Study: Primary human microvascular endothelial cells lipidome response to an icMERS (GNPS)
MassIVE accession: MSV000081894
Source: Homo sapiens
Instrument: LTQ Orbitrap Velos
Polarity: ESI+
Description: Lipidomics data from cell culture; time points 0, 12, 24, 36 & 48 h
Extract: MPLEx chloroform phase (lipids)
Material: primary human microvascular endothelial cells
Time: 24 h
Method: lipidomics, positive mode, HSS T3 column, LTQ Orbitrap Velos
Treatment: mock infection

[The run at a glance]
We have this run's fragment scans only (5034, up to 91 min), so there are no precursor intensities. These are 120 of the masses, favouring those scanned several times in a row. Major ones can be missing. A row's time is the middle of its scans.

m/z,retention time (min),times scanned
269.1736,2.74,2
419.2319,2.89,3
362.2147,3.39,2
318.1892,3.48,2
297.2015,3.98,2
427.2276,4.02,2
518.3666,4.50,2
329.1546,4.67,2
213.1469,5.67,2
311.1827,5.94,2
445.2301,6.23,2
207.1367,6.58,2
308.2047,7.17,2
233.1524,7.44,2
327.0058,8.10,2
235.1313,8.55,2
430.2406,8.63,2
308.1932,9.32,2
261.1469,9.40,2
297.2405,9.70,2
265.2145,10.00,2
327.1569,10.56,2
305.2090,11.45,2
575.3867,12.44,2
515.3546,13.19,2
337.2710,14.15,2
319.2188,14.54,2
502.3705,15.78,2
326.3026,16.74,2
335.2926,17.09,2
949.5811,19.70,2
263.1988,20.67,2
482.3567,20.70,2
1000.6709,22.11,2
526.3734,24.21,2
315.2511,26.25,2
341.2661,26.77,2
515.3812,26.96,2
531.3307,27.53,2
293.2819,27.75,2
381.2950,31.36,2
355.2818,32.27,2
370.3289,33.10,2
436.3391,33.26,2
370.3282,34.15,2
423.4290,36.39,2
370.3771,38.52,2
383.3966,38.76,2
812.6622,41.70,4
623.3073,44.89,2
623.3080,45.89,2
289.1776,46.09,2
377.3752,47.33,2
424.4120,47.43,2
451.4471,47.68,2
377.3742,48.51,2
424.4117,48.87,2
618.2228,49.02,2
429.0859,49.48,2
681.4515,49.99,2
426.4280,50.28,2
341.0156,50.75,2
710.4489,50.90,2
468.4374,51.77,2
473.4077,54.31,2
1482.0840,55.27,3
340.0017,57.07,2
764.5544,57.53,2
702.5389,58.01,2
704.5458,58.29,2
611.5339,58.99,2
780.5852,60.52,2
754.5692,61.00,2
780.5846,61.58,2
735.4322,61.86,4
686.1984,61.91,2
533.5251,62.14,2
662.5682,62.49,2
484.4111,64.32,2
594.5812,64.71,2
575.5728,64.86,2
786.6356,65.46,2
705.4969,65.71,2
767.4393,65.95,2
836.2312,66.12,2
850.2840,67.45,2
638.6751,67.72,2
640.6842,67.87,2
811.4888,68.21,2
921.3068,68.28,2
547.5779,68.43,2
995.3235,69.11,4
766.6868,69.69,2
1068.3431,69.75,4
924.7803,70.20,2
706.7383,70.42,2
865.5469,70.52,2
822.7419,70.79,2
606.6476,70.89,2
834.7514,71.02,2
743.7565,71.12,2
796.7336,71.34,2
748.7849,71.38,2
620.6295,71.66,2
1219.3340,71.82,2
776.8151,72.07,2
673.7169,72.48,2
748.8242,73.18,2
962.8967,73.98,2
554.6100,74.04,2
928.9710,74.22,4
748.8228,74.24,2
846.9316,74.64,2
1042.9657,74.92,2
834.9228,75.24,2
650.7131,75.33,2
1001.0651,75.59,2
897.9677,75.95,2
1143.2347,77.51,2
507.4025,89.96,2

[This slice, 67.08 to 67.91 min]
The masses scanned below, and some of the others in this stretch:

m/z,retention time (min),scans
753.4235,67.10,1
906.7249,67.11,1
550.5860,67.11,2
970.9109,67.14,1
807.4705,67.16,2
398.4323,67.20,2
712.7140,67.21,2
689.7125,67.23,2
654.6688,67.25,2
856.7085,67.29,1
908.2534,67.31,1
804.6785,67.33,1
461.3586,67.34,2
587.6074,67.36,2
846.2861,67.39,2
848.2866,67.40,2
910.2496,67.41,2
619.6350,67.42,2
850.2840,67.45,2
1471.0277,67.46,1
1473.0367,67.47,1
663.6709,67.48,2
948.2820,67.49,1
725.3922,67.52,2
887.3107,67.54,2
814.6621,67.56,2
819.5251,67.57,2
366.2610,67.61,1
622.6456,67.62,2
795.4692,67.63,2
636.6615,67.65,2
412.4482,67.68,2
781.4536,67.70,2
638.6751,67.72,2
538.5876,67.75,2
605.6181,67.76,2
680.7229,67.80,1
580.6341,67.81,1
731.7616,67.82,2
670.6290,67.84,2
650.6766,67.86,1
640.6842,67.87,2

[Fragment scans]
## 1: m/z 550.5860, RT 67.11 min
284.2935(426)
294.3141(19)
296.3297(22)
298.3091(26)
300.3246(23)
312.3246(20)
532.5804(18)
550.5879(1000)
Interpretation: Tentative composition C37H76NO+. This scan alone may not settle the call. Estimated probability 0.64.
Assigned peaks:
284.2935: C18H38NO+
294.3141: C20H40N+
296.3297: C20H42N+
298.3091: C19H40NO+
300.3246: C19H42NO+
312.3246: C20H42NO+
532.5804: C37H74N+ (H2O lost)
550.5879: C37H76NO+ (precursor)

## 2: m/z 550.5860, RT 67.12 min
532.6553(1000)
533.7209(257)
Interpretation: Tentative composition C37H76NO+. This scan alone may not settle the call.

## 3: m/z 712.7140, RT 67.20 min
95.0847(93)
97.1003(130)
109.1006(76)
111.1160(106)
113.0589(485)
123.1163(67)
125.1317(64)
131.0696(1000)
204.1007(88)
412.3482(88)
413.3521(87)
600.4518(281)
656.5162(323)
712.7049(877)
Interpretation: Fragments with one fitting formula: 131.0696 C6H11O3+, 125.1317 C9H17+, 123.1163 C9H15+, 113.0589 C6H9O2+, 111.1160 C8H15+, 109.1006 C8H13+, 97.1003 C7H13+, 95.0847 C7H11+. No confident formula. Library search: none.

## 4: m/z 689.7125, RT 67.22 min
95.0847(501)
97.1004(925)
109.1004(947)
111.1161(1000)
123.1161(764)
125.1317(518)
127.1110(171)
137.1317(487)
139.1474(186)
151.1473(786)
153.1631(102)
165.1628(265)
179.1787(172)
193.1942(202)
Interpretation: Candidate ion formulas, none certain: C47H93O2+ 0.88. The first would be C47H92O2 as [M+H]+. Assuming C47H93O2+: fragments: 193.1942 C14H25+, 179.1787 C13H23+, 165.1628 C12H21+, 153.1631 C11H21+, 151.1473 C11H19+, 139.1474 C10H19+, 137.1317 C10H17+, 127.1110 C8H15O+, 125.1317 C9H17+, 123.1161 C9H15+, 111.1161 C8H15+, 109.1004 C8H13+, 97.1004 C7H13+, 95.0847 C7H11+. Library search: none.

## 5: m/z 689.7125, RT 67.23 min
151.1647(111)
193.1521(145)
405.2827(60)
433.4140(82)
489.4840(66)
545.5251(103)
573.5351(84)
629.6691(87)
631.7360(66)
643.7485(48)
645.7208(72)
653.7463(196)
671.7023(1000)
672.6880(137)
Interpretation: Tentative composition C47H93O2+. Estimated probability 0.57.
Assigned peaks:
645.7208: C46H93+ (CO2 lost)
671.7023: C47H91O+ (H2O lost)
Possible structures for C47H92O2 [M+H]+ (probability):
30-methyldotriacontyl (Z)-tetradec-9-enoate, CCCCC=CCCCCCCCC(=O)OCCCCCCCCCCCCCCCCCCCCCCCCCCCCCC(C)CC (5%)
20-methyldocosyl tetracos-15-enoate, CCCCCCCCC=CCCCCCCCCCCCCCC(=O)OCCCCCCCCCCCCCCCCCCCC(C)CC (4%)
[(Z)-octadec-9-enyl] nonacosanoate, CCCCCCCCC=CCCCCCCCCOC(=O)CCCCCCCCCCCCCCCCCCCCCCCCCCCC (3%)
31-methyldotriacontyl (Z)-tetradec-9-enoate, CCCCC=CCCCCCCCC(=O)OCCCCCCCCCCCCCCCCCCCCCCCCCCCCCCC(C)C (3%)
other (85%)

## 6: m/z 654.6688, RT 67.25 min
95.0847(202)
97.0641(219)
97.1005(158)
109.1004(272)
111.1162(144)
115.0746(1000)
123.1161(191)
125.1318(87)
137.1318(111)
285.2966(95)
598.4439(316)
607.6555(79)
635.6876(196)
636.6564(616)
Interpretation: Tentative composition C42H88NO3+. Estimated probability 0.59.
Assigned peaks:
95.0847: C7H11+
97.0641: C6H9O+
97.1005: C7H13+
109.1004: C8H13+
111.1162: C8H15+
115.0746: C6H11O2+
123.1161: C9H15+
125.1318: C9H17+
137.1318: C10H17+

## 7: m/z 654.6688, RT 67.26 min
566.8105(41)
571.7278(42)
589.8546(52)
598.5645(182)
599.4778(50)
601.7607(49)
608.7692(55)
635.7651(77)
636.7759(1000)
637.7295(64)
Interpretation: Reads as inorganic or metal-containing ion. Estimated probability 0.65.

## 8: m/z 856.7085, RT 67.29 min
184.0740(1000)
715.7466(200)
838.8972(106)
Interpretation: Likely the lipid PC O-42:2 (C50H98NO7P, [M+H]+). This scan alone may not settle the call. Estimated probability 0.74.

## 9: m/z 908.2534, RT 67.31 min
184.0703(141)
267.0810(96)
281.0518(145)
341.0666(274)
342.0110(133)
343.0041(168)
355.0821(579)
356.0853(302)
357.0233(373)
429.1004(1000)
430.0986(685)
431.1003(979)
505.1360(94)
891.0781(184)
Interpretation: Reads as siloxane background ion. This scan alone may not settle the call. Estimated probability 0.93.

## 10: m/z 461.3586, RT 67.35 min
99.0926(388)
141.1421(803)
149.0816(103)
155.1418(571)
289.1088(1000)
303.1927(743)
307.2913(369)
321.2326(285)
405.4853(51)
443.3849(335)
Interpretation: The ion is C29H49O4+. This scan alone may not settle the call. Some main peaks are unassigned, so the spectrum may be mixed.

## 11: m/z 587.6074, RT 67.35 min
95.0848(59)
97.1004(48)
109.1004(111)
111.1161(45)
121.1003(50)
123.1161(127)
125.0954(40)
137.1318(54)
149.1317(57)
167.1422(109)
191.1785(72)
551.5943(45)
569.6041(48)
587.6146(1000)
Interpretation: Candidate ion formulas, none certain: C41H79O+ 0.67. Assuming C41H79O+: assigned ions: 191.1785 C14H23+, 167.1422 C11H19O+, 149.1317 C11H17+, 137.1318 C10H17+, 125.0954 C8H13O+, 123.1161 C9H15+, 121.1003 C9H13+, 111.1161 C8H15+, 109.1004 C8H13+, 97.1004 C7H13+, 95.0848 C7H11+. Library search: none.

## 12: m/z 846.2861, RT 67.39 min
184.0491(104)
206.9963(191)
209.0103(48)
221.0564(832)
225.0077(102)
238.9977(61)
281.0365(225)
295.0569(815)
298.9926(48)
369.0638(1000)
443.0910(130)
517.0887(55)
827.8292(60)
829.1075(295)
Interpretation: Reads as siloxane background ion. This scan alone may not settle the call. Estimated probability 0.93.

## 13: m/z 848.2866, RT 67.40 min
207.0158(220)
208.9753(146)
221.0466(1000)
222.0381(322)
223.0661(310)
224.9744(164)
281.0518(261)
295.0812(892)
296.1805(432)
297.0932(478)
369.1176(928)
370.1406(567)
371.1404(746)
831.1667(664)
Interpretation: Reads as siloxane background ion. This scan alone may not settle the call. Estimated probability 0.93.

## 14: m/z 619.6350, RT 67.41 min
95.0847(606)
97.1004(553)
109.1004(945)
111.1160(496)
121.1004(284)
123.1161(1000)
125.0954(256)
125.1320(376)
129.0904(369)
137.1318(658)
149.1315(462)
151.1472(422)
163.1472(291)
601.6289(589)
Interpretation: Candidate ion formulas, none certain: C42H83O2+ 0.88. The first would be C42H82O2 as [M+H]+. Assuming C42H83O2+: assigned product ions: 163.1472 C12H19+, 151.1472 C11H19+, 149.1315 C11H17+, 137.1318 C10H17+, 129.0904 C7H13O2+, 125.1320 C9H17+, 125.0954 C8H13O+, 123.1161 C9H15+, 121.1004 C9H13+, 111.1160 C8H15+, 109.1004 C8H13+, 97.1004 C7H13+, 95.0847 C7H11+. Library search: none.

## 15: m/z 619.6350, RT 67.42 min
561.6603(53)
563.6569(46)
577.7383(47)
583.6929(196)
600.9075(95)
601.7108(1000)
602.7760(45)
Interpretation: Reads as inorganic or metal-containing ion. Estimated probability 0.65.

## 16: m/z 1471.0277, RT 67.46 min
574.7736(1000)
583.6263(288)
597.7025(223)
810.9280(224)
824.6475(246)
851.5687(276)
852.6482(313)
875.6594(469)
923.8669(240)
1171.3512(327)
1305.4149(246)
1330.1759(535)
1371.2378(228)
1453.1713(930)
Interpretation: Tentative composition C81H150NO17P2+. Some main peaks are unassigned, so the spectrum may be mixed.

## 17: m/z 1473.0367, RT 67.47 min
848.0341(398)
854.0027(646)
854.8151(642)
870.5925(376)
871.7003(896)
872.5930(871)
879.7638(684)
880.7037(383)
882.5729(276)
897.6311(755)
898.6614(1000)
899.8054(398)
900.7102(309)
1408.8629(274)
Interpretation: Tentative composition C81H150NO17P2+. The selected precursor is its M+2 isotope peak.

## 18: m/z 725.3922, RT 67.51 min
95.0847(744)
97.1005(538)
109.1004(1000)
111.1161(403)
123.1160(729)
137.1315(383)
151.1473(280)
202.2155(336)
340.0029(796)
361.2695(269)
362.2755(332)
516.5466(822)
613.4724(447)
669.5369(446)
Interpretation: Fragments with one fitting formula: 151.1473 C11H19+, 137.1315 C10H17+, 123.1160 C9H15+, 111.1161 C8H15+, 109.1004 C8H13+, 97.1005 C7H13+, 95.0847 C7H11+. No confident formula. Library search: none.

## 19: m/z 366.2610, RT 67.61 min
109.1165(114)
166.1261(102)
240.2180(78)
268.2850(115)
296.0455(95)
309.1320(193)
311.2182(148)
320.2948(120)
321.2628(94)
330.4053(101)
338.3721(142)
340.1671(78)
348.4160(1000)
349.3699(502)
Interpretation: Tentative composition C21H36NO4+. Some main peaks are unassigned, so the spectrum may be mixed.

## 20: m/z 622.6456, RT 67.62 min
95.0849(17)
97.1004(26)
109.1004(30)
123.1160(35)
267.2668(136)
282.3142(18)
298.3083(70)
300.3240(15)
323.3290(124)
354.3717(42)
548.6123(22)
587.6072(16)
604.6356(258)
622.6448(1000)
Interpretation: Likely formula C41H83NO2 ([M+H]+, ion C41H84NO2+). Estimated probability 0.86.
Assigned peaks:
95.0849: C7H11+
97.1004: C7H13+
109.1004: C8H13+
123.1160: C9H15+
267.2668: C18H35O+
282.3142: C19H40N+
298.3083: C19H40NO+
300.3240: C19H42NO+
323.3290: C22H43O+
354.3717: C23H48NO+
587.6072: C41H79O+ (H2O + NH3 lost)
604.6356: C41H82NO+ (H2O lost)
622.6448: C41H84NO2+ (precursor)

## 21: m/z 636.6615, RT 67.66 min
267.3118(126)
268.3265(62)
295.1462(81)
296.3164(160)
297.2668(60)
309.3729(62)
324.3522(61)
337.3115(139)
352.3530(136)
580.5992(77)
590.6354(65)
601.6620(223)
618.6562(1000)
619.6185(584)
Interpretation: Tentative composition C42H86NO2+.

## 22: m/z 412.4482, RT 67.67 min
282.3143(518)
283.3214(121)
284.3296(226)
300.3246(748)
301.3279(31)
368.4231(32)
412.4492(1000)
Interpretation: Likely formula C27H58NO ([M]+, ion C27H58NO+). Estimated probability 0.92.
Assigned peaks:
282.3143: C19H40N+ (C8H18O lost)
284.3296: C19H42N+ (C8H16O lost)
300.3246: C19H42NO+ (C8H16 lost)
368.4231: C25H54N+ (C2H4O lost)
412.4492: C27H58NO+ (precursor)

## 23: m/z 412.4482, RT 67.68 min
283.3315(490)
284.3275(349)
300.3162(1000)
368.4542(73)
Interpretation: The ion is C27H58NO+. This scan alone may not settle the call. Some main peaks are unassigned, so the spectrum may be mixed.

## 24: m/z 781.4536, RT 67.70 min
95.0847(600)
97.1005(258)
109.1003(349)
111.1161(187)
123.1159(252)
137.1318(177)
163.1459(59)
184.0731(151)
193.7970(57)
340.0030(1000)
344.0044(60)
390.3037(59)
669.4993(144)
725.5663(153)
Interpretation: Fragments with one fitting formula: 137.1318 C10H17+, 123.1159 C9H15+, 111.1161 C8H15+, 109.1003 C8H13+, 97.1005 C7H13+, 95.0847 C7H11+. No confident formula. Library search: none.

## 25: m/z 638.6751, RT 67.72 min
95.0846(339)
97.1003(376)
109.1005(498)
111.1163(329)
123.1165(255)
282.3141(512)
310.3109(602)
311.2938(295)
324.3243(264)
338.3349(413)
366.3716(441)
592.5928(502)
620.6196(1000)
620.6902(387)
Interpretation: Tentative composition C42H88NO2+. This scan alone may not settle the call.

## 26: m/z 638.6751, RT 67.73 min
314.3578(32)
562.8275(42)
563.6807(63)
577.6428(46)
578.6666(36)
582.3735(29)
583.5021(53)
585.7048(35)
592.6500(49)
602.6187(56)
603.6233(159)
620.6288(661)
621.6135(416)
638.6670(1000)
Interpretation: Reads as inorganic or metal-containing ion. Estimated probability 0.65.

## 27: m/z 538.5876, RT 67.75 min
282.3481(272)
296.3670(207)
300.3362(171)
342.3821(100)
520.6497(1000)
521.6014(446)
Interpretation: Reads as inorganic or metal-containing ion. Estimated probability 0.80.

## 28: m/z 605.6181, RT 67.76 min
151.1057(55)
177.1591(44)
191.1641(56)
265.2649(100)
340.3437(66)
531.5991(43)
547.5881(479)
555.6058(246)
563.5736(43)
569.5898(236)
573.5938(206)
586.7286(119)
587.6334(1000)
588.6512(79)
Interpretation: Tentative composition C41H81O2+. This scan alone may not settle the call.

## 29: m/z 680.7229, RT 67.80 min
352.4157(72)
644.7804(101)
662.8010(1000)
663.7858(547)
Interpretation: Reads as inorganic or metal-containing ion. This scan alone may not settle the call. Estimated probability 0.74.

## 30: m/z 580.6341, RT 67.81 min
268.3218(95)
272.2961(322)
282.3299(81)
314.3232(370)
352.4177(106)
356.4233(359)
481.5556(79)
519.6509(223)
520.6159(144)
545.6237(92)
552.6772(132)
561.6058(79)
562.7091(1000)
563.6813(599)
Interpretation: The ion is C39H82NO+. This scan alone may not settle the call.

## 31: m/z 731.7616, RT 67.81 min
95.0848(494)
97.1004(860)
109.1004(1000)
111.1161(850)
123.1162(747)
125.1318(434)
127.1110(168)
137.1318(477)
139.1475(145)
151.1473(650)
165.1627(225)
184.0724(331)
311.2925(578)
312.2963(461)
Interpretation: Fragments with one fitting formula: 165.1627 C12H21+, 151.1473 C11H19+, 139.1475 C10H19+, 137.1318 C10H17+, 127.1110 C8H15O+, 125.1318 C9H17+, 123.1162 C9H15+, 111.1161 C8H15+, 109.1004 C8H13+, 97.1004 C7H13+, 95.0848 C7H11+. No confident formula. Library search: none.

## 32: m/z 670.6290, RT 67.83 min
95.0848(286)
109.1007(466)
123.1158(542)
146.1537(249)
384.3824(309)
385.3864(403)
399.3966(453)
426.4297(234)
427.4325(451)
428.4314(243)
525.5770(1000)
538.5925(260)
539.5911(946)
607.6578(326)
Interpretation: Tentative composition C41H84NO5+. This scan alone may not settle the call.

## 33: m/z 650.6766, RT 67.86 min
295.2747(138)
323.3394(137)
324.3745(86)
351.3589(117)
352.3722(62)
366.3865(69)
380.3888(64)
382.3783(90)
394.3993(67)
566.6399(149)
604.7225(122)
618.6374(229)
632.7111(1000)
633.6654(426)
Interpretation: Tentative composition C43H88NO2+. This scan alone may not settle the call.

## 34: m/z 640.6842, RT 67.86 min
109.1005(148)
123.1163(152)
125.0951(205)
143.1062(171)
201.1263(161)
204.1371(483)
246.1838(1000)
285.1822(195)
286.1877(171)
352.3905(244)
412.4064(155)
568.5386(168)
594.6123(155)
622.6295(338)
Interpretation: Fragments with one fitting formula: 143.1062 C8H15O2+, 123.1163 C9H15+, 109.1005 C8H13+. No confident formula. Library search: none.

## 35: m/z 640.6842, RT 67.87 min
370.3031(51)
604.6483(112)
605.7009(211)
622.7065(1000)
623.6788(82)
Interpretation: Reads as inorganic or metal-containing ion. Estimated probability 0.65.

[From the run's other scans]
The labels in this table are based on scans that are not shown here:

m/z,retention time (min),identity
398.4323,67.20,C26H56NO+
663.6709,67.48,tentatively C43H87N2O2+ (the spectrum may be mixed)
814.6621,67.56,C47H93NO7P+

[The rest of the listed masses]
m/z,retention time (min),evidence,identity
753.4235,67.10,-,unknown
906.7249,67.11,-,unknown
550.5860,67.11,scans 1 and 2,tentatively C37H76NO+
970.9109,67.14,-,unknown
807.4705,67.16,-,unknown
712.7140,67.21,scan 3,unknown
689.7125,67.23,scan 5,tentatively C47H93O2+
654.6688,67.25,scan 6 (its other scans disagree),tentatively C42H88NO3+
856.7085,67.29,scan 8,"likely PC O-42:2, C50H98NO7P [M+H]+"
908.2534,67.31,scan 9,probably a siloxane background ion
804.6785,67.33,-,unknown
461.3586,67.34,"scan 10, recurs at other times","probably C29H49O4+ (the spectrum may be mixed) (perhaps background, or a peak's tail)"
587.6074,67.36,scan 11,unknown
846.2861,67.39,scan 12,probably a siloxane background ion
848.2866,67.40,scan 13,probably a siloxane background ion
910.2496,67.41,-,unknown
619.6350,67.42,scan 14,unknown
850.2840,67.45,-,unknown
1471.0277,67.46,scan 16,tentatively C81H150NO17P2+ (the spectrum may be mixed)
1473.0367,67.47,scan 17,perhaps an isotope peak of C81H150NO17P2+
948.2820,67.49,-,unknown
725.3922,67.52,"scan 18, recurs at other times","unknown (perhaps background, or a peak's tail)"
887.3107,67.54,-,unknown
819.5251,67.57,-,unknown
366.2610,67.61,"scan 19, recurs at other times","tentatively C21H36NO4+ (the spectrum may be mixed) (perhaps background, or a peak's tail)"
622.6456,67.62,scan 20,probably C41H83NO2 [M+H]+
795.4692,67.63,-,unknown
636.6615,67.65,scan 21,tentatively C42H86NO2+
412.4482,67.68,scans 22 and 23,probably C27H58NO [M]+
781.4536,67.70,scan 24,unknown
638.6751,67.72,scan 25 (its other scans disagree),tentatively C42H88NO2+
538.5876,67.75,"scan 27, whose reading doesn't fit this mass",unknown
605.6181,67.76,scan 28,tentatively C41H81O2+
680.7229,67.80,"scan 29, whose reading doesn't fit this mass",unknown
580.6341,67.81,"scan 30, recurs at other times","probably C39H82NO+ (perhaps background, or a peak's tail)"
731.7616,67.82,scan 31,unknown
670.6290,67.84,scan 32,tentatively C41H84NO5+
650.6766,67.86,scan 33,tentatively C43H88NO2+
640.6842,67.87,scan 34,unknown